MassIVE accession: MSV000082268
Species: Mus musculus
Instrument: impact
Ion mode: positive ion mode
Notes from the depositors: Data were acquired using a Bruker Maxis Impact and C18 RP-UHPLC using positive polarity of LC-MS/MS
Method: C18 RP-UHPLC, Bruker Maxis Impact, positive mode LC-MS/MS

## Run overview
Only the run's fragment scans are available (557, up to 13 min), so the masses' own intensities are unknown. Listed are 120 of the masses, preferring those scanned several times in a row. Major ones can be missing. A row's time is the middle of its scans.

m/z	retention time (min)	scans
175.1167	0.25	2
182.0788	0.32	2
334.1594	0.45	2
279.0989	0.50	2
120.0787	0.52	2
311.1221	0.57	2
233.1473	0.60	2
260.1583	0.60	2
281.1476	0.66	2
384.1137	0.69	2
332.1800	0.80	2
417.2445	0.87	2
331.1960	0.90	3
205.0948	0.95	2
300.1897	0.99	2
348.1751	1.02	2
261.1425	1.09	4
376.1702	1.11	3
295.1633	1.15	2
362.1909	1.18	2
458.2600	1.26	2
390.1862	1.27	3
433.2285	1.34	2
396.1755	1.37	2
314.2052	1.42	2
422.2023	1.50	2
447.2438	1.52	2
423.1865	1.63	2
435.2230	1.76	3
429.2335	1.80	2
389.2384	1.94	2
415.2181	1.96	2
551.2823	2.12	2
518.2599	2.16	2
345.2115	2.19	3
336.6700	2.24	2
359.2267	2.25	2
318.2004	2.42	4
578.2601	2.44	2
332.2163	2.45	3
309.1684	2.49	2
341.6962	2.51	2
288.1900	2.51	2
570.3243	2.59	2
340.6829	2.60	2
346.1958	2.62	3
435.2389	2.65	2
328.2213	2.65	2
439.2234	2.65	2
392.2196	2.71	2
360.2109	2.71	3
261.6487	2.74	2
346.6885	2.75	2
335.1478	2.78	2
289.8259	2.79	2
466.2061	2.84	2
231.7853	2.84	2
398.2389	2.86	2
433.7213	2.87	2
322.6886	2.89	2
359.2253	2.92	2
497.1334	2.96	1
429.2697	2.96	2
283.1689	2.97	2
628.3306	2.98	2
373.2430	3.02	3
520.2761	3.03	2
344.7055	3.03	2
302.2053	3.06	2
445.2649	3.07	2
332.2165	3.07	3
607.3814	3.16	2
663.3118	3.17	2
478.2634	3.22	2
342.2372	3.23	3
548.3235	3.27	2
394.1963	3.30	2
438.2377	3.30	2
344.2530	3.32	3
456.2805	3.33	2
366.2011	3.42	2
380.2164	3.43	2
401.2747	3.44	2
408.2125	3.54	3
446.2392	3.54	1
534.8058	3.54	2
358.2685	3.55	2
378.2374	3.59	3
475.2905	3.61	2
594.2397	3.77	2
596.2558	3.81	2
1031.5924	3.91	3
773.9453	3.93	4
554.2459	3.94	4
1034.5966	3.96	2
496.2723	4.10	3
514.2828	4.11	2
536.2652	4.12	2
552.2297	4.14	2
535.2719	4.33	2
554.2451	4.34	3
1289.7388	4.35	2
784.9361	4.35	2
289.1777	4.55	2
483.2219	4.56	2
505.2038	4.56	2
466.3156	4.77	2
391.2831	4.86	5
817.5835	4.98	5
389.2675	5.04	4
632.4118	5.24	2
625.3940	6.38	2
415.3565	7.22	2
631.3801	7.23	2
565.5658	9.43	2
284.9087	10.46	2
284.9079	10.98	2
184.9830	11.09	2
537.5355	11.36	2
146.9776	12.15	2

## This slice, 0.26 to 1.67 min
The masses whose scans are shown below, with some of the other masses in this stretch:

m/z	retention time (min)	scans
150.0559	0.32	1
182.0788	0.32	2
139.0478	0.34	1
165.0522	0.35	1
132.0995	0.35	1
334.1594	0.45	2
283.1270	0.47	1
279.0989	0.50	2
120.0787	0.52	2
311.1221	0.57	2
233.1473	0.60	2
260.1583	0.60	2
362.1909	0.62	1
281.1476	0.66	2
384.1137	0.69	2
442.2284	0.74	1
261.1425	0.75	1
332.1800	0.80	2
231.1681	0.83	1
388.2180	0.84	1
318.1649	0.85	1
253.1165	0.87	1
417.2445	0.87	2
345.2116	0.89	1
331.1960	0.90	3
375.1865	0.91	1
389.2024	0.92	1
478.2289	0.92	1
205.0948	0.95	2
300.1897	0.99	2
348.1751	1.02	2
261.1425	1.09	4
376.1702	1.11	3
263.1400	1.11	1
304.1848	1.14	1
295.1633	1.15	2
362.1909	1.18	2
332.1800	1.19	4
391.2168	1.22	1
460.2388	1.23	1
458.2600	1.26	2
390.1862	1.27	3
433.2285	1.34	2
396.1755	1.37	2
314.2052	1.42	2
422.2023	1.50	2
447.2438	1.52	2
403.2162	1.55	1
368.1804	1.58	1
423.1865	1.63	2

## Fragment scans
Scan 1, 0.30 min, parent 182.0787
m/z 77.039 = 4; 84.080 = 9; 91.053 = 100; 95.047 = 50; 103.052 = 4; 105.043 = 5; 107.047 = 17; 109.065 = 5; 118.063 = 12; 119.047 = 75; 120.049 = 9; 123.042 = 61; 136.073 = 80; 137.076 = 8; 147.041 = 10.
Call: Best structure, with high confidence: Tyrosine, NC(Cc1ccc(O)cc1)C(=O)O (C9H11NO3, [M+H]+).
Candidates for C9H11NO3 [M+H]+, with the chance of each: Tyrosine, NC(Cc1ccc(O)cc1)C(=O)O, p=0.91; none of these, p=0.09
Assigned peaks: m/z 77.039 C6H5+ phenyl; m/z 84.080 C5H10N+ (C4H2O3 lost); m/z 91.053 C7H7+ benzyl/tropylium; m/z 95.047 C6H7O+ (C3H5NO2 lost); m/z 109.065 C7H9O+ (C2H3NO2 lost); m/z 118.063 C8H8N+ (CH2O2 + H2O lost); m/z 119.047 C8H7O+ (CH5NO2 lost); m/z 123.042 C7H7O2+ (C2H5NO lost); m/z 147.041 C9H7O2+ (H2O + NH3 lost)

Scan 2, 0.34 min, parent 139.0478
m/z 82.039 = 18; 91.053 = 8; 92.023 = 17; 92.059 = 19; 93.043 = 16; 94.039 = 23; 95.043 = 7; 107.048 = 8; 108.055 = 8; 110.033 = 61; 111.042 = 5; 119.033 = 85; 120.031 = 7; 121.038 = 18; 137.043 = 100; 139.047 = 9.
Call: Low-mass fragments fit 93.043 C5H5N2+. No confident formula. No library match.

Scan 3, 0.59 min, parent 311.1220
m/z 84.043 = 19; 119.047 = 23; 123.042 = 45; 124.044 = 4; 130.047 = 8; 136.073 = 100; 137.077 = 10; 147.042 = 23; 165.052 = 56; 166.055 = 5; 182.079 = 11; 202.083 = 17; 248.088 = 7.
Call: [M+H]+, C14H18N2O6, NC(CCC(=O)NC(Cc1ccc(O)cc1)C(=O)O)C(=O)O, Glutamyltyrosine [level 2].
Assigned peaks: m/z 84.043 C4H6NO+; m/z 123.042 C7H7O2+; m/z 147.042 C9H7O2+; m/z 165.052 C9H9O3+; m/z 182.079 C9H12NO3+; m/z 202.083 C12H12NO2+; m/z 248.088 C13H14NO4+ (CH5NO2 lost)

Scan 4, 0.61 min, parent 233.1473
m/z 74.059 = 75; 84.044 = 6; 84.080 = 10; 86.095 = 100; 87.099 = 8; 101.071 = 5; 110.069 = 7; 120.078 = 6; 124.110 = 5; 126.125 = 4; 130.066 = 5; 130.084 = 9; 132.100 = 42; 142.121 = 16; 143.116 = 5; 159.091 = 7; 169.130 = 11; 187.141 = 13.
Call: C10H21N2O4+; most likely C10H20N2O4 as [M+H]+. No structure assigned.
Candidates for C10H20N2O4 [M+H]+, with the chance of each: Thr-Ile, CCC(C)C(NC(=O)C(N)C(C)O)C(=O)O, p=0.18; Threonylleucine, CC(C)CC(NC(=O)C(N)C(C)O)C(=O)O, p=0.06; none of these, p=0.76
Assigned peaks: m/z 74.059 C3H8NO+; m/z 84.044 C4H6NO+; m/z 84.080 C5H10N+; m/z 86.095 C5H12N+; m/z 101.071 C4H9N2O+; m/z 124.110 C8H14N+; m/z 130.084 C6H12NO2+; m/z 132.100 C6H14NO2+; m/z 142.121 C8H16NO+ (C2H5NO3 lost); m/z 143.116 C7H15N2O+ (C3H6O3 lost); m/z 169.130 C9H17N2O+ (CH2O2 + H2O lost); m/z 187.141 C9H19N2O2+ (CH2O2 lost)

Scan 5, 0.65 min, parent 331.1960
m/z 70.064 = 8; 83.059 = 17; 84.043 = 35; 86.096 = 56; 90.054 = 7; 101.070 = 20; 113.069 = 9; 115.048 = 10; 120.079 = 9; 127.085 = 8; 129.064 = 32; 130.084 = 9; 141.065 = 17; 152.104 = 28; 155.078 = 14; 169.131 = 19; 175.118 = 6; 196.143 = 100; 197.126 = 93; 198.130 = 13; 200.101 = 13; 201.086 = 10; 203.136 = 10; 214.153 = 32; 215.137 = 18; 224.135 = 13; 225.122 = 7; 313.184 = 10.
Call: C14H27N4O5+; most likely C14H26N4O5 as [M+H]+. No structure assigned.
Candidates for C14H26N4O5 [M+H]+, with the chance of each: Gln-Leu-Ala, CC(C)CC(NC(=O)C(N)CCC(N)=O)C(=O)NC(C)C(=O)O, p=0.15; Gln-Ile-Ala, CCC(C)C(NC(=O)C(N)CCC(N)=O)C(=O)NC(C)C(=O)O, p=0.04; none of these, p=0.81
Assigned peaks: m/z 70.064 C4H8N+; m/z 83.059 C4H7N2+; m/z 84.043 C4H6NO+; m/z 86.096 C5H12N+; m/z 90.054 C3H8NO2+; m/z 101.070 C4H9N2O+; m/z 113.069 C5H9N2O+; m/z 115.048 C4H7N2O2+; m/z 127.085 C6H11N2O+; m/z 129.064 C5H9N2O2+; m/z 130.084 C6H12NO2+; m/z 141.065 C6H9N2O2+; m/z 152.104 C7H12N4+•; m/z 169.131 C9H17N2O+; m/z 175.118 C6H15N4O2+; m/z 196.143 C10H18N3O+; m/z 197.126 C10H17N2O2+; m/z 200.101 C8H14N3O3+; m/z 201.086 C8H13N2O4+; m/z 203.136 C9H19N2O3+; m/z 214.153 C10H20N3O2+; m/z 215.137 C10H19N2O3+; m/z 225.122 C11H17N2O3+; m/z 313.184 C14H25N4O4+ (H2O lost)

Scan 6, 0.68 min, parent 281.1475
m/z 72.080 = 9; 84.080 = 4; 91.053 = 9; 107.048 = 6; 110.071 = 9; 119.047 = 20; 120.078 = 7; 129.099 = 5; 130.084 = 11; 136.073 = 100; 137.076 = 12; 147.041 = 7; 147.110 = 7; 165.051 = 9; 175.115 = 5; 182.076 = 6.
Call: C14H21N2O4+; most likely C14H20N2O4 as [M+H]+. No structure assigned.
Candidates for C14H20N2O4 [M+H]+, with the chance of each: CCCC(N)C(=O)NC(Cc1ccc(O)cc1)C(=O)O, p=0.11; Tyrosyl-Valine, CC(C)C(NC(=O)C(N)Cc1ccc(O)cc1)C(=O)O, p=0.05; CCC(CN)C(=O)NC(Cc1ccc(O)cc1)C(=O)O, p=0.03; none of these, p=0.81
Assigned peaks: m/z 72.080 C4H10N+; m/z 84.080 C5H10N+; m/z 91.053 C7H7+; m/z 107.048 C7H7O+; m/z 119.047 C8H7O+; m/z 130.084 C6H12NO2+

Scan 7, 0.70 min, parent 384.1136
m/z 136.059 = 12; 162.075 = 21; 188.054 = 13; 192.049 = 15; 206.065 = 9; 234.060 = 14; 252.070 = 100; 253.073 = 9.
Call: [M+H]+, C14H17N5O8, O=C(O)CC(Nc1ncnc2c1ncn2C1OC(CO)C(O)C1O)C(=O)O, S-N6-succinyladenosine [level 2].
Assigned peaks: m/z 234.060 C9H8N5O3+; m/z 252.070 C9H10N5O4+

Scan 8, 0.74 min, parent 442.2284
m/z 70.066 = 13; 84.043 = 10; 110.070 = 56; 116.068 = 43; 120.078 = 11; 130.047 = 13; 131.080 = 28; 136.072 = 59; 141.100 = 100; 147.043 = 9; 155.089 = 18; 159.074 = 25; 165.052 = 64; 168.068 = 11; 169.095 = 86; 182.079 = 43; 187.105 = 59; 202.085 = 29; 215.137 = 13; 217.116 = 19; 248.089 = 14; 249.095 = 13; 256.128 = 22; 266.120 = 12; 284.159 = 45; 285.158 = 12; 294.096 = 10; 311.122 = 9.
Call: Low-mass fragments fit 131.080 C5H11N2O2+, 116.068 C5H10NO2+, 84.043 C4H6NO+. No confident formula. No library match.

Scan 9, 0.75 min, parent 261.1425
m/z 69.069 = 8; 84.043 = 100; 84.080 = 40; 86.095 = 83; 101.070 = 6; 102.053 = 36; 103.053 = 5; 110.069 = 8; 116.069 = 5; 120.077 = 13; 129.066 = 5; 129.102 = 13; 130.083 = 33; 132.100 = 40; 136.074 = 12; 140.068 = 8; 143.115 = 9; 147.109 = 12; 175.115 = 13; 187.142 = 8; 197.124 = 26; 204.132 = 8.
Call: C11H21N2O5+; most likely C11H20N2O5 as [M+H]+. No structure assigned.
Candidates for C11H20N2O5 [M+H]+, with the chance of each: Glu-Leu, CC(C)CC(NC(=O)C(N)CCC(=O)O)C(=O)O, p=0.50; glutamylisoleucine, CCC(C)C(NC(=O)C(N)CCC(=O)O)C(=O)O, p=0.04; none of these, p=0.46
Assigned peaks: m/z 69.069 C5H9+; m/z 84.043 C4H6NO+; m/z 84.080 C5H10N+; m/z 86.095 C5H12N+; m/z 101.070 C4H9N2O+; m/z 102.053 C4H8NO2+; m/z 116.069 C5H10NO2+; m/z 129.102 C6H13N2O+; m/z 132.100 C6H14NO2+; m/z 143.115 C7H15N2O+; m/z 187.142 C9H19N2O2+ (C2H2O3 lost)

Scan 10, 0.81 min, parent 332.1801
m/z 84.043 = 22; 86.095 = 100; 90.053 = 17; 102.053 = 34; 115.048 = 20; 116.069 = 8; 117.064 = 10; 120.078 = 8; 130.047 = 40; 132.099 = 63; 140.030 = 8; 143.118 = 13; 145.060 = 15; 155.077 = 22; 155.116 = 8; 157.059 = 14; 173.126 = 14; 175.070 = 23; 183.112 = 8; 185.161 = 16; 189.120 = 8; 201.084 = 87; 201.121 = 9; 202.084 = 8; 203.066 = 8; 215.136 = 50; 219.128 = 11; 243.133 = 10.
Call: C14H26N3O6+; most likely C14H25N3O6 as [M+H]+. No structure assigned.
Assigned peaks: m/z 84.043 C4H6NO+; m/z 86.095 C5H12N+; m/z 102.053 C4H8NO2+; m/z 116.069 C5H10NO2+; m/z 117.064 C4H9N2O2+; m/z 130.047 C5H8NO3+; m/z 145.060 C5H9N2O3+; m/z 155.116 C8H15N2O+; m/z 157.059 C6H9N2O3+; m/z 173.126 C8H17N2O2+; m/z 175.070 C6H11N2O4+; m/z 189.120 C8H17N2O3+; m/z 201.084 C8H13N2O4+; m/z 201.121 C9H17N2O3+; m/z 202.084 C12H12NO2+; m/z 215.136 C10H19N2O3+; m/z 243.133 C11H19N2O4+ (C3H7NO2 lost)

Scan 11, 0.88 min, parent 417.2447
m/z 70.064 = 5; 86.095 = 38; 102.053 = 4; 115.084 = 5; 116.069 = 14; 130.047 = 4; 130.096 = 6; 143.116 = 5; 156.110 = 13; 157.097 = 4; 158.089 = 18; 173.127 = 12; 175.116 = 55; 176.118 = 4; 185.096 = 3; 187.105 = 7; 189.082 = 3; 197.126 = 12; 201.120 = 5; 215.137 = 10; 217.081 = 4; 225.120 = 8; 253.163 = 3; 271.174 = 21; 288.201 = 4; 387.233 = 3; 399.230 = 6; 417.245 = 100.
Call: C17H33N6O6+; most likely C17H32N6O6 as [M+H]+. No structure assigned.
Assigned peaks: m/z 70.064 C4H8N+; m/z 86.095 C5H12N+; m/z 102.053 C4H8NO2+; m/z 115.084 C5H11N2O+; m/z 116.069 C5H10NO2+; m/z 130.096 C5H12N3O+; m/z 143.116 C7H15N2O+; m/z 173.127 C8H17N2O2+; m/z 175.116 C6H15N4O2+; m/z 187.105 C8H15N2O3+; m/z 197.126 C10H17N2O2+; m/z 215.137 C10H19N2O3+; m/z 225.120 C11H17N2O3+; m/z 271.174 C12H23N4O3+; m/z 387.233 C16H31N6O5+ (CH2O lost); m/z 399.230 C17H31N6O5+ (H2O lost); m/z 417.245 C17H33N6O6+ precursor

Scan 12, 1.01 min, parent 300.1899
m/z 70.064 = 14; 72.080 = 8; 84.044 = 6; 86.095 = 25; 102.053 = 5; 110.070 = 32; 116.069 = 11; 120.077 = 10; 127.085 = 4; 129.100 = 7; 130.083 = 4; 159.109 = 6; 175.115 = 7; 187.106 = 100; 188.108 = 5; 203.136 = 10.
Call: Level 3: related to the [M+H]+ ion of Leucylproline, CC(C)CC(N)C(=O)N1CCCC1C(=O)O, with +C3H5NO (+71.0371 Da). Ion C14H26N3O4+, neutral C14H25N3O4. The scaffold is a hypothesis.
Assigned peaks: m/z 70.064 C4H8N+; m/z 72.080 C4H10N+; m/z 84.044 C4H6NO+; m/z 86.095 C5H12N+; m/z 110.070 C5H8N3+; m/z 116.069 C5H10NO2+; m/z 187.106 C8H15N2O3+; m/z 203.136 C9H19N2O3+ (C5H7NO lost)

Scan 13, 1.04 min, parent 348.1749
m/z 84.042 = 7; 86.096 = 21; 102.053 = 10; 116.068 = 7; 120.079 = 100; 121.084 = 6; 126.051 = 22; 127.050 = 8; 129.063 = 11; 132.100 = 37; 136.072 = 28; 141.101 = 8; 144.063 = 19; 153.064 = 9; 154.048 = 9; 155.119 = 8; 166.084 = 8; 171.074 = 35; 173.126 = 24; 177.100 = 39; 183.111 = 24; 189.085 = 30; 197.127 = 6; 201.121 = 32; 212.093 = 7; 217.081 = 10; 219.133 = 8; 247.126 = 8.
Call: C14H26N3O7+; most likely C14H25N3O7 as [M+H]+. No structure assigned.
Assigned peaks: m/z 86.096 C5H12N+; m/z 116.068 C5H10NO2+; m/z 127.050 C5H7N2O2+; m/z 132.100 C6H14NO2+; m/z 141.101 C7H13N2O+; m/z 144.063 C6H10NO3+; m/z 153.064 C7H9N2O2+; m/z 154.048 C7H8NO3+; m/z 166.084 C9H12NO2+; m/z 171.074 C7H11N2O3+; m/z 173.126 C8H17N2O2+; m/z 177.100 C10H13N2O+; m/z 183.111 C9H15N2O2+; m/z 189.085 C7H13N2O4+; m/z 197.127 C10H17N2O2+; m/z 201.121 C9H17N2O3+; m/z 217.081 C8H13N2O5+; m/z 219.133 C9H19N2O4+; m/z 247.126 C10H19N2O5+

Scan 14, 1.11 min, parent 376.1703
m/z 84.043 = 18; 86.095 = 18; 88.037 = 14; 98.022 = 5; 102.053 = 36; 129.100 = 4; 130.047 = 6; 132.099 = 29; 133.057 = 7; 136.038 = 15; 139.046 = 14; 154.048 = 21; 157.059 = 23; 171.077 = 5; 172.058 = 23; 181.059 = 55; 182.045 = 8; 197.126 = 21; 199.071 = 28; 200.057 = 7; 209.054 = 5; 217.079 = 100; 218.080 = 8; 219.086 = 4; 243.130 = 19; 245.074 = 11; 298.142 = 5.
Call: C15H26N3O8+; most likely C15H25N3O8 as [M+H]+. No structure assigned.
Candidates for C15H25N3O8 [M+H]+, with the chance of each: Asp-Glu-Leu, CC(C)CC(NC(=O)C(CCC(=O)O)NC(=O)C(N)CC(=O)O)C(=O)O, p=0.10; Asp-Glu-Ile, CCC(C)C(NC(=O)C(CCC(=O)O)NC(=O)C(N)CC(=O)O)C(=O)O, p=0.07; Glu-Asp-Ile, CCC(C)C(NC(=O)C(CC(=O)O)NC(=O)C(N)CCC(=O)O)C(=O)O, p=0.04; none of these, p=0.79
Assigned peaks: m/z 84.043 C4H6NO+; m/z 86.095 C5H12N+; m/z 98.022 C4H4NO2+; m/z 102.053 C4H8NO2+; m/z 129.100 C6H13N2O+; m/z 132.099 C6H14NO2+; m/z 136.038 C7H6NO2+; m/z 154.048 C7H8NO3+; m/z 157.059 C6H9N2O3+; m/z 172.058 C7H10NO4+; m/z 181.059 C8H9N2O3+; m/z 197.126 C10H17N2O2+; m/z 199.071 C11H9N3O+•; m/z 217.079 C8H13N2O5+; m/z 218.080 C12H12NO3+; m/z 243.130 C11H19N2O4+; m/z 245.074 C9H13N2O6+

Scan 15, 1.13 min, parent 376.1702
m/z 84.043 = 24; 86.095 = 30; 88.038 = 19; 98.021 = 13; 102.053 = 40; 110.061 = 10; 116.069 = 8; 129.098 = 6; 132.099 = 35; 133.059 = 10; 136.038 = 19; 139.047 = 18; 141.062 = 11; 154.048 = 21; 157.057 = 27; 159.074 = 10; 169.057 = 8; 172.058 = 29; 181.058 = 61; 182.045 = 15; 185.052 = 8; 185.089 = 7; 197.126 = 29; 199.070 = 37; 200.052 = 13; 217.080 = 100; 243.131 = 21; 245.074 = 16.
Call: C15H26N3O8+; most likely C15H25N3O8 as [M+H]+. No structure assigned. Class: Polypeptides.
Candidates for C15H25N3O8 [M+H]+, with the chance of each: Asp-Glu-Leu, CC(C)CC(NC(=O)C(CCC(=O)O)NC(=O)C(N)CC(=O)O)C(=O)O, p=0.10; Asp-Glu-Ile, CCC(C)C(NC(=O)C(CCC(=O)O)NC(=O)C(N)CC(=O)O)C(=O)O, p=0.07; Glu-Asp-Ile, CCC(C)C(NC(=O)C(CC(=O)O)NC(=O)C(N)CCC(=O)O)C(=O)O, p=0.04; none of these, p=0.79
Assigned peaks: m/z 84.043 C4H6NO+; m/z 86.095 C5H12N+; m/z 88.038 C3H6NO2+; m/z 102.053 C4H8NO2+; m/z 116.069 C5H10NO2+; m/z 133.059 C4H9N2O3+; m/z 136.038 C7H6NO2+; m/z 154.048 C7H8NO3+; m/z 159.074 C6H11N2O3+; m/z 172.058 C7H10NO4+; m/z 181.058 C8H9N2O3+; m/z 182.045 C11H6N2O+•; m/z 185.052 C7H9N2O4+; m/z 185.089 C8H13N2O3+; m/z 197.126 C10H17N2O2+; m/z 199.070 C8H11N2O4+; m/z 200.052 C8H10NO5+; m/z 217.080 C8H13N2O5+; m/z 243.131 C11H19N2O4+; m/z 245.074 C9H13N2O6+

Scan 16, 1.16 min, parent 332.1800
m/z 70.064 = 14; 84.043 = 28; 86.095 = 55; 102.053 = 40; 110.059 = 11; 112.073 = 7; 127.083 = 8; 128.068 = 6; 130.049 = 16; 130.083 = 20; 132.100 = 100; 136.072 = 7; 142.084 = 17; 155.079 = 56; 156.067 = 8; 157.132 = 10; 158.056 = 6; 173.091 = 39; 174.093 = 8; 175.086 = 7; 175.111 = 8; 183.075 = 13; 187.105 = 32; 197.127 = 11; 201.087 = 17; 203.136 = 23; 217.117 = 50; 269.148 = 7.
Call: C14H26N3O6+; most likely C14H25N3O6 as [M+H]+. No structure assigned.
Candidates for C14H25N3O6 [M+H]+, with the chance of each: Glu-Ala-Leu, CC(C)CC(NC(=O)C(C)NC(=O)C(N)CCC(=O)O)C(=O)O, p=0.08; Glu-Ala-Ile, CCC(C)C(NC(=O)C(C)NC(=O)C(N)CCC(=O)O)C(=O)O, p=0.04; none of these, p=0.88
Assigned peaks: m/z 70.064 C4H8N+; m/z 84.043 C4H6NO+; m/z 86.095 C5H12N+; m/z 102.053 C4H8NO2+; m/z 110.059 C6H8NO+; m/z 112.073 C6H10NO+; m/z 128.068 C6H10NO2+; m/z 130.049 C5H8NO3+; m/z 132.100 C6H14NO2+; m/z 142.084 C7H12NO2+; m/z 155.079 C7H11N2O2+; m/z 157.132 C8H17N2O+; m/z 173.091 C7H13N2O3+; m/z 175.086 C10H11N2O+; m/z 183.075 C8H11N2O3+; m/z 187.105 C8H15N2O3+; m/z 197.127 C10H17N2O2+; m/z 201.087 C11H11N3O+•; m/z 203.136 C9H19N2O3+; m/z 217.117 C9H17N2O4+; m/z 269.148 C13H21N2O4+ (CH5NO2 lost)

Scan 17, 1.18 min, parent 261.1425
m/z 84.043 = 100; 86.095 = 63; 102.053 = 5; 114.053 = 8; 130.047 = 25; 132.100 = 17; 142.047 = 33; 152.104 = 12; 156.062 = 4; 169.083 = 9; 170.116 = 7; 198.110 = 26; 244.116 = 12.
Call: Level 2: gamma-Glutamylleucine | C11H20N2O5 | [M+H]+ | CC(C)CC(NC(=O)CCC(N)C(=O)O)C(=O)O No standard was run, so an isomer is possible.
Assigned peaks: m/z 84.043 C4H6NO+; m/z 86.095 C5H12N+; m/z 114.053 C5H8NO2+; m/z 130.047 C5H8NO3+; m/z 132.100 C6H14NO2+; m/z 142.047 C6H8NO3+; m/z 152.104 C9H14NO+; m/z 169.083 C9H13O3+ (C2H8N2O2 lost); m/z 170.116 C9H16NO2+ (C2H5NO3 lost); m/z 198.110 C10H16NO3+ (CH5NO2 lost); m/z 244.116 C11H18NO5+ (NH3 lost)

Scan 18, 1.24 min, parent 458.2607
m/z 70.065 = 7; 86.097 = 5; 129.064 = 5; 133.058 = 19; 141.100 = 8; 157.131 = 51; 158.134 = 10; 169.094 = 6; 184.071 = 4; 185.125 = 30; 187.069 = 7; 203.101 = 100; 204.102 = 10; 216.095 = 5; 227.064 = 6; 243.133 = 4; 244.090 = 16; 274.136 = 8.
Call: C20H36N5O7+; most likely C20H35N5O7 as [M+H]+. No structure assigned.
Candidates for C20H35N5O7 [M+H]+, with the chance of each: CC(C)CC(NC(=O)C(C)N)C(=O)NC(C)C(=O)N1CCCC1C(=O)NC(CO)C(=O)O (in silico), p=0.11; CCC(C)C(NC(=O)C(C)N)C(=O)NC(C)C(=O)N1CCCC1C(=O)NC(CO)C(=O)O (in silico), p=0.04; none of these, p=0.85
Assigned peaks: m/z 70.065 C4H8N+; m/z 129.064 C5H9N2O2+; m/z 141.100 C7H13N2O+; m/z 157.131 C8H17N2O+; m/z 184.071 C7H10N3O3+; m/z 187.069 C7H11N2O4+; m/z 203.101 C8H15N2O4+; m/z 216.095 C8H14N3O4+; m/z 227.064 C9H11N2O5+; m/z 244.090 C9H14N3O5+; m/z 274.136 C11H20N3O5+

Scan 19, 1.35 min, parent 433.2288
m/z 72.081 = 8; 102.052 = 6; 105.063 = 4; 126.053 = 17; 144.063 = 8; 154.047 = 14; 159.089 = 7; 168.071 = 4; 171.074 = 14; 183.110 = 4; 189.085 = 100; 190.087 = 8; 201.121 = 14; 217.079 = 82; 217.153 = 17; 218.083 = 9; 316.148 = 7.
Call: C18H33N4O8+; most likely C18H32N4O8 as [M+H]+. No structure assigned.
Candidates for C18H32N4O8 [M+H]+, with the chance of each: CC(C)C(NC(=O)C(NC(=O)C(CCC(=O)O)NC(=O)C(N)CO)C(C)C)C(=O)O (in silico), p=0.18; none of these, p=0.82
Assigned peaks: m/z 72.081 C4H10N+; m/z 126.053 C6H8NO2+; m/z 144.063 C6H10NO3+; m/z 159.089 C10H11N2+; m/z 171.074 C7H11N2O3+; m/z 183.110 C9H15N2O2+; m/z 189.085 C7H13N2O4+; m/z 201.121 C9H17N2O3+; m/z 217.079 C8H13N2O5+; m/z 217.153 C10H21N2O3+; m/z 316.148 C13H22N3O6+

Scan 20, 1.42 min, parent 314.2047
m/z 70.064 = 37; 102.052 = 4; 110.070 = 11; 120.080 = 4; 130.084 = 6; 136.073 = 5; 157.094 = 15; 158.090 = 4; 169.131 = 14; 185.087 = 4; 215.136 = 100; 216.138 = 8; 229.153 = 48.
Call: C15H28N3O4+; most likely C15H27N3O4 as [M+H]+. No structure assigned.
Candidates for C15H27N3O4 [M+H]+, with the chance of each: Val-Pro-Val, CC(C)C(N)C(=O)N1CCCC1C(=O)NC(C(=O)O)C(C)C, p=0.22; Pro-Val-Val, CC(C)C(NC(=O)C(NC(=O)C1CCCN1)C(C)C)C(=O)O, p=0.06; none of these, p=0.72
Assigned peaks: m/z 70.064 C4H8N+; m/z 110.070 C5H8N3+; m/z 130.084 C6H12NO2+; m/z 158.090 C6H12N3O2+; m/z 169.131 C9H17N2O+; m/z 215.136 C10H19N2O3+ (C5H9NO lost); m/z 229.153 C11H21N2O3+ (C4H7NO lost)

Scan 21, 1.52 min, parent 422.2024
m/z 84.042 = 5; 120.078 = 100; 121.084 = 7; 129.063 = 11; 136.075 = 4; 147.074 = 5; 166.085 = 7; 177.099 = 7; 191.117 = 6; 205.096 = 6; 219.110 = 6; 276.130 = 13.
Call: C19H28N5O6+; most likely C19H27N5O6 as [M+H]+. No structure assigned.

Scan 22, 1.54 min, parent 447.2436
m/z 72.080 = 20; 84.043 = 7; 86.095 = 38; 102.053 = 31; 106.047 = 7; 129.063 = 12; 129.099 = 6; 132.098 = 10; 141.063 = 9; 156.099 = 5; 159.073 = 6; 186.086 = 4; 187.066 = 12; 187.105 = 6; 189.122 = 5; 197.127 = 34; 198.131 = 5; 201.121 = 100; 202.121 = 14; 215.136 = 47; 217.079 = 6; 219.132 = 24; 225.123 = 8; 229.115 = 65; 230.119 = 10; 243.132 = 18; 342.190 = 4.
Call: C19H35N4O8+; most likely C19H34N4O8 as [M+H]+. No structure assigned.
Candidates for C19H34N4O8 [M+H]+, with the chance of each: CC(C)CC(NC(=O)C(CCC(=O)O)NC(=O)C(N)C(C)C)C(=O)NC(CO)C(=O)O (in silico), p=0.12; CCC(C)C(NC(=O)C(CCC(=O)O)NC(=O)C(N)C(C)C)C(=O)NC(CO)C(=O)O (in silico), p=0.05; none of these, p=0.83
Assigned peaks: m/z 72.080 C4H10N+; m/z 84.043 C4H6NO+; m/z 86.095 C5H12N+; m/z 102.053 C4H8NO2+; m/z 186.086 C7H12N3O3+; m/z 187.105 C8H15N2O3+; m/z 189.122 C8H17N2O3+; m/z 197.127 C10H17N2O2+; m/z 201.121 C9H17N2O3+; m/z 202.121 C13H16NO+; m/z 215.136 C10H19N2O3+; m/z 217.079 C8H13N2O5+; m/z 219.132 C9H19N2O4+; m/z 225.123 C11H17N2O3+; m/z 229.115 C10H17N2O4+; m/z 243.132 C11H19N2O4+

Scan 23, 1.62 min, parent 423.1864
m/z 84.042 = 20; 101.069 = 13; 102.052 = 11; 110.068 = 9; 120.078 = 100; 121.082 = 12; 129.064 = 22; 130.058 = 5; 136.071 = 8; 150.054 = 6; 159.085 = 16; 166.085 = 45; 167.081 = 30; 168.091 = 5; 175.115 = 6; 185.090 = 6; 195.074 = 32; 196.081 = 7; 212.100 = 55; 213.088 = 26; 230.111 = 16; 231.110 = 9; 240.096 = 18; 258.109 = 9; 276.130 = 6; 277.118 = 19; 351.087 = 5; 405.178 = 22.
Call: Ion formula C19H27N4O7+; adduct and structure open.
Assigned peaks: m/z 101.069 C4H9N2O+; m/z 129.064 C5H9N2O2+; m/z 150.054 C8H8NO2+; m/z 159.085 C5H11N4O2+; m/z 166.085 C9H12NO2+; m/z 185.090 C8H13N2O3+; m/z 195.074 C9H11N2O3+; m/z 196.081 C6H14NO6+; m/z 212.100 C9H14N3O3+; m/z 213.088 C14H13O2+; m/z 230.111 C9H16N3O4+; m/z 231.110 C13H15N2O2+; m/z 240.096 C10H14N3O4+; m/z 258.109 C15H16NO3+; m/z 276.130 C14H18N3O3+; m/z 277.118 C17H15N3O+•

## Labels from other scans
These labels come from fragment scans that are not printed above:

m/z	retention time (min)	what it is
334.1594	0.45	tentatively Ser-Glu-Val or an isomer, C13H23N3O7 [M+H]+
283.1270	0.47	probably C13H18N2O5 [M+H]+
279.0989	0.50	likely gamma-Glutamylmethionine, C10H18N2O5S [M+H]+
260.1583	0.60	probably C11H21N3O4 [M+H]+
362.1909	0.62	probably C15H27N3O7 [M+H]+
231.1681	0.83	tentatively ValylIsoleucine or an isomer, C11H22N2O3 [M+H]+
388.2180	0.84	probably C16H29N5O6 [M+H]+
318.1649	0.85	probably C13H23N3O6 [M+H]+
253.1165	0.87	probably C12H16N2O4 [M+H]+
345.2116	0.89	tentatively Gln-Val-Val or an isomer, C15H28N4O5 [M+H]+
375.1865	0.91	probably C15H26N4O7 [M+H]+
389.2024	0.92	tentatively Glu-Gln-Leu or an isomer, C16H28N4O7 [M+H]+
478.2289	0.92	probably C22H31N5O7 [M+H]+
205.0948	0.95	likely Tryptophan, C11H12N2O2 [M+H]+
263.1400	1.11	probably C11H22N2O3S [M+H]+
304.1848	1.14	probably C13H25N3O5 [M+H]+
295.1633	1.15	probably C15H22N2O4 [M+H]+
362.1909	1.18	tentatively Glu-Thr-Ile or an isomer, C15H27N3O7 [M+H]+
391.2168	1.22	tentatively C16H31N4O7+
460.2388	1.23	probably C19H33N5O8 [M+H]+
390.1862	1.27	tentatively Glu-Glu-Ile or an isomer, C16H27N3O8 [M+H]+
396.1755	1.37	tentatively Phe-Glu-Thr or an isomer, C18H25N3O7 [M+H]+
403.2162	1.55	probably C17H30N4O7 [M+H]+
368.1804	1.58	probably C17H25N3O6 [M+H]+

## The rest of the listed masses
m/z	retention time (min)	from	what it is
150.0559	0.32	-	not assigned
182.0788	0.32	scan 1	Tyrosine, C9H11NO3 [M+H]+
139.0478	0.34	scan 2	not assigned
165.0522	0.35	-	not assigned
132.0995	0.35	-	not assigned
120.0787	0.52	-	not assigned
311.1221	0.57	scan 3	putatively Glutamyltyrosine, C14H18N2O6 [M+H]+
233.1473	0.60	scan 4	probably C10H20N2O4 [M+H]+
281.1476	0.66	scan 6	probably C14H20N2O4 [M+H]+
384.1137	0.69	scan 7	putatively S-N6-succinyladenosine, C14H17N5O8 [M+H]+
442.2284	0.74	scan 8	not assigned
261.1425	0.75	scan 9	probably C11H20N2O5 [M+H]+
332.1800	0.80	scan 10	probably C14H25N3O6 [M+H]+
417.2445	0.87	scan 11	probably C17H32N6O6 [M+H]+
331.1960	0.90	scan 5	probably C14H26N4O5 [M+H]+
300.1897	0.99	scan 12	probably C14H25N3O4 [M+H]+
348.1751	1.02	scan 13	probably C14H25N3O7 [M+H]+
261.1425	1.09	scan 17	putatively gamma-Glutamylleucine or an isomer, C11H20N2O5 [M+H]+
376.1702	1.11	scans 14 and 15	probably C15H25N3O8 [M+H]+
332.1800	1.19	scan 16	probably C14H25N3O6 [M+H]+
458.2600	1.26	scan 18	probably C20H35N5O7 [M+H]+
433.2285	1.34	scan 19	probably C18H32N4O8 [M+H]+
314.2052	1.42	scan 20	probably C15H27N3O4 [M+H]+
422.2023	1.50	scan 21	probably C19H27N5O6 [M+H]+
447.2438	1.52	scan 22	probably C19H34N4O8 [M+H]+
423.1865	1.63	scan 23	C19H27N4O7+